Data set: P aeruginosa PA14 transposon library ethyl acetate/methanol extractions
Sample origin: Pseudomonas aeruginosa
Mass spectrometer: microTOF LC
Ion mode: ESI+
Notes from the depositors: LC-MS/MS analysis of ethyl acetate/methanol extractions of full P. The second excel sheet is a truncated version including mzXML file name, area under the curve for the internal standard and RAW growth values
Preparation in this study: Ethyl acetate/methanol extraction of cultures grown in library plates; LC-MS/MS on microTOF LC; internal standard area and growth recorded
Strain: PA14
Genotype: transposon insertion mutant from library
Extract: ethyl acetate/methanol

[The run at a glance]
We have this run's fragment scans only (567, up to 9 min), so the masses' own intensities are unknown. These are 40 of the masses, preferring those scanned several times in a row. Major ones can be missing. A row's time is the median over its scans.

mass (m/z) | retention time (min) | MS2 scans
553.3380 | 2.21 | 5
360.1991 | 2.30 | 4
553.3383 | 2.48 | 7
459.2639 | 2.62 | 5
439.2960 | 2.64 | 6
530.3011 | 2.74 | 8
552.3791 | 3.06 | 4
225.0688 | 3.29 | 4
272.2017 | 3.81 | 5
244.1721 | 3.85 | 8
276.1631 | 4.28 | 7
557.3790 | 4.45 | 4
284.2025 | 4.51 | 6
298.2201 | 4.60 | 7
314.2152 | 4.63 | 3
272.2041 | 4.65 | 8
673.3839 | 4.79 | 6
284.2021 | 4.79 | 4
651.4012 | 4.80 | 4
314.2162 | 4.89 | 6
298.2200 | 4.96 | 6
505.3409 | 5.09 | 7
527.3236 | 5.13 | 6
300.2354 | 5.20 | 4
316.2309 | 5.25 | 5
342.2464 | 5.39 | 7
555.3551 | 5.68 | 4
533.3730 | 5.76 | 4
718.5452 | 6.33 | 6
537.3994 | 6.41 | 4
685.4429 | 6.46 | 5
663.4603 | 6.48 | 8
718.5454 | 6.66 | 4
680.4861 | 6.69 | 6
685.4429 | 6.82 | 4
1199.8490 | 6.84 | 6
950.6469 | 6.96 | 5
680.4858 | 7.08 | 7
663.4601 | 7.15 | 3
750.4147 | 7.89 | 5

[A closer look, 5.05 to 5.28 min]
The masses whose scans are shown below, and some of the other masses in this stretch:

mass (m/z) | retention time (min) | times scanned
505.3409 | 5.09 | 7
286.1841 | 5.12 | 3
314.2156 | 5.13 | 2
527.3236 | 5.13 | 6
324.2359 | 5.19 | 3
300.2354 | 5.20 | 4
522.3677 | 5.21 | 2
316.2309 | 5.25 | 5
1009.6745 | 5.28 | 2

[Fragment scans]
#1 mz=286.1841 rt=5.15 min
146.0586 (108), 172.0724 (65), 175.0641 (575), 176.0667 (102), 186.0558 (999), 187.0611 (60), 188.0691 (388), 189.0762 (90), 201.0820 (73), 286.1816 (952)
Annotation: Likely calcium adduct ion: CaC15H29NNa+. Confidence 0.79.

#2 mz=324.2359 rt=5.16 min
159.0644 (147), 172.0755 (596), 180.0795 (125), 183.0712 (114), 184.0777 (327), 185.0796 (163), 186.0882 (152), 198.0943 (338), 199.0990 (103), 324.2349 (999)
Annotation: Best ion formula, uncertain: C22H30NO+. A better scan would help confirm this.

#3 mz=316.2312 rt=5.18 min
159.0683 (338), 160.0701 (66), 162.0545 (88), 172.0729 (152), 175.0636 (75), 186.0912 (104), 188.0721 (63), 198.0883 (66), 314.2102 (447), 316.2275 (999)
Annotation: Best ion formula, uncertain: C20H30NO2+.

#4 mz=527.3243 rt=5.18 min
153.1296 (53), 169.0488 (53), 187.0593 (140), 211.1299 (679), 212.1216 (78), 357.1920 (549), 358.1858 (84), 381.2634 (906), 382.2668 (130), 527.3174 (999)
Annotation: [M+Na]+ of C26H48O9; probably Rha-C10-C10, CCCCCCCC(CC(=O)O)OC(=O)CC(CCCCCCC)OC1OC(C)C(O)C(O)C1O or a near isomer. Confidence 0.78. Class: Fatty Acyls.
Assigned peaks:
  m/z 211.1299 C10H20NaO3+
  m/z 527.3174 C26H48NaO9+ precursor

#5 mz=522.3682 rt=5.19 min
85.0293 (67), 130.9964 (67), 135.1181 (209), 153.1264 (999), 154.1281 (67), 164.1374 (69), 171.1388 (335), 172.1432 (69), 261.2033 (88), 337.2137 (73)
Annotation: Appears at about the same time as scan 4, and the two masses fit one molecule, C26H48O9, as [M+Na]+ there and [M+NH4]+ here. [M+NH4]+ of C26H48O9; a weak lead is Rha-C10-C10, CCCCCCCC(CC(=O)O)OC(=O)CC(CCCCCCC)OC1OC(C)C(O)C(O)C1O or something close to it. Confidence 0.56.
Assigned peaks:
  m/z 85.0293 C4H5O2+
  m/z 130.9964 C4H3O5+
  m/z 135.1181 C10H15+
  m/z 153.1264 C10H17O+
  m/z 171.1388 C10H19O2+
  m/z 261.2033 C14H29O4+
Possible structures for C26H48O9 [M+NH4]+ (probability):
  Rha-C10-C10, CCCCCCCC(CC(=O)O)OC(=O)CC(CCCCCCC)OC1OC(C)C(O)C(O)C1O 0.34
  CCCCCCCCCCCC(CC(=O)O)OC(=O)CC(CCC)OC1OC(C)C(O)C(O)C1O 0.11
  something else 0.55

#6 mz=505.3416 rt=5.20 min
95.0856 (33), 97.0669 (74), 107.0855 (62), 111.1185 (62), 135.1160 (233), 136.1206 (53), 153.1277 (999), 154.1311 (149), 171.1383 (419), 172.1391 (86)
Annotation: Comes out with scan 4, and together they fit one molecule, C26H48O9, as [M+Na]+ there and [M+H]+ here. [M+H]+ of C26H48O9; probably Rha-C10-C10, CCCCCCCC(CC(=O)O)OC(=O)CC(CCCCCCC)OC1OC(C)C(O)C(O)C1O or a near isomer. Confidence 0.80. Class: Fatty Acyls.
Assigned peaks:
  m/z 107.0855 C8H11+
  m/z 111.1185 C8H15+
  m/z 135.1160 C10H15+
  m/z 153.1277 C10H17O+
  m/z 171.1383 C10H19O2+

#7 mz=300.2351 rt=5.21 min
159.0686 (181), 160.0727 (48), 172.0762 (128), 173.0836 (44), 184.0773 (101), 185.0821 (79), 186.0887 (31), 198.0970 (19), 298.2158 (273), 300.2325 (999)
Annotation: The ion is C20H30NO+.

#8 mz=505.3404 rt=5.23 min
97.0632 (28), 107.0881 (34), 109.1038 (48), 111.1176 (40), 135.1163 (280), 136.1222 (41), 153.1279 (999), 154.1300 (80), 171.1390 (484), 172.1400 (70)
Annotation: Elutes with scan 4, and the two masses fit one molecule, C26H48O9, as [M+Na]+ there and [M+H]+ here. [M+H]+ of C26H48O9; probably Rha-C10-C10, CCCCCCCC(CC(=O)O)OC(=O)CC(CCCCCCC)OC1OC(C)C(O)C(O)C1O or a near isomer. Confidence 0.79. Class: Fatty Acyls.
Assigned peaks:
  m/z 135.1163 C10H15+
  m/z 153.1279 C10H17O+
  m/z 171.1390 C10H19O2+

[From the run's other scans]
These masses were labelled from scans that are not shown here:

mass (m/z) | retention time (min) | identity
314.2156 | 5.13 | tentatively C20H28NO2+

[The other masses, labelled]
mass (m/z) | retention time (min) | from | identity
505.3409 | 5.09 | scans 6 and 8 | likely Rha-C10-C10 or an isomer, C26H48O9 [M+H]+
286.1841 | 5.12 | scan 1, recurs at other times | probably a calcium adduct ion (perhaps background, or a peak's tail)
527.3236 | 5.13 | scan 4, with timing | probably [M+Na]+ of the molecule that gives 505.3409 (likely Rha-C10-C10 or an isomer)
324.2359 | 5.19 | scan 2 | tentatively C22H30NO+
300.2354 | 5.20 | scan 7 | probably C20H30NO+
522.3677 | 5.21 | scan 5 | tentatively Rha-C10-C10 or an isomer, C26H48O9 [M+NH4]+
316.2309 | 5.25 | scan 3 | tentatively C20H30NO2+
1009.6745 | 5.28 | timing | probably [2M+H]+ of the molecule that gives 522.3677 (tentatively Rha-C10-C10 or an isomer)

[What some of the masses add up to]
- At 5.09 min, 2 masses probably come from one molecule, likely Rha-C10-C10 or an isomer (C26H48O9): 505.3409 [M+H]+ and 527.3236 [M+Na]+.
- At 5.21 min, 2 masses probably come from one molecule, tentatively Rha-C10-C10 or an isomer (C26H48O9): 522.3677 [M+NH4]+ and 1009.6745 [2M+H]+.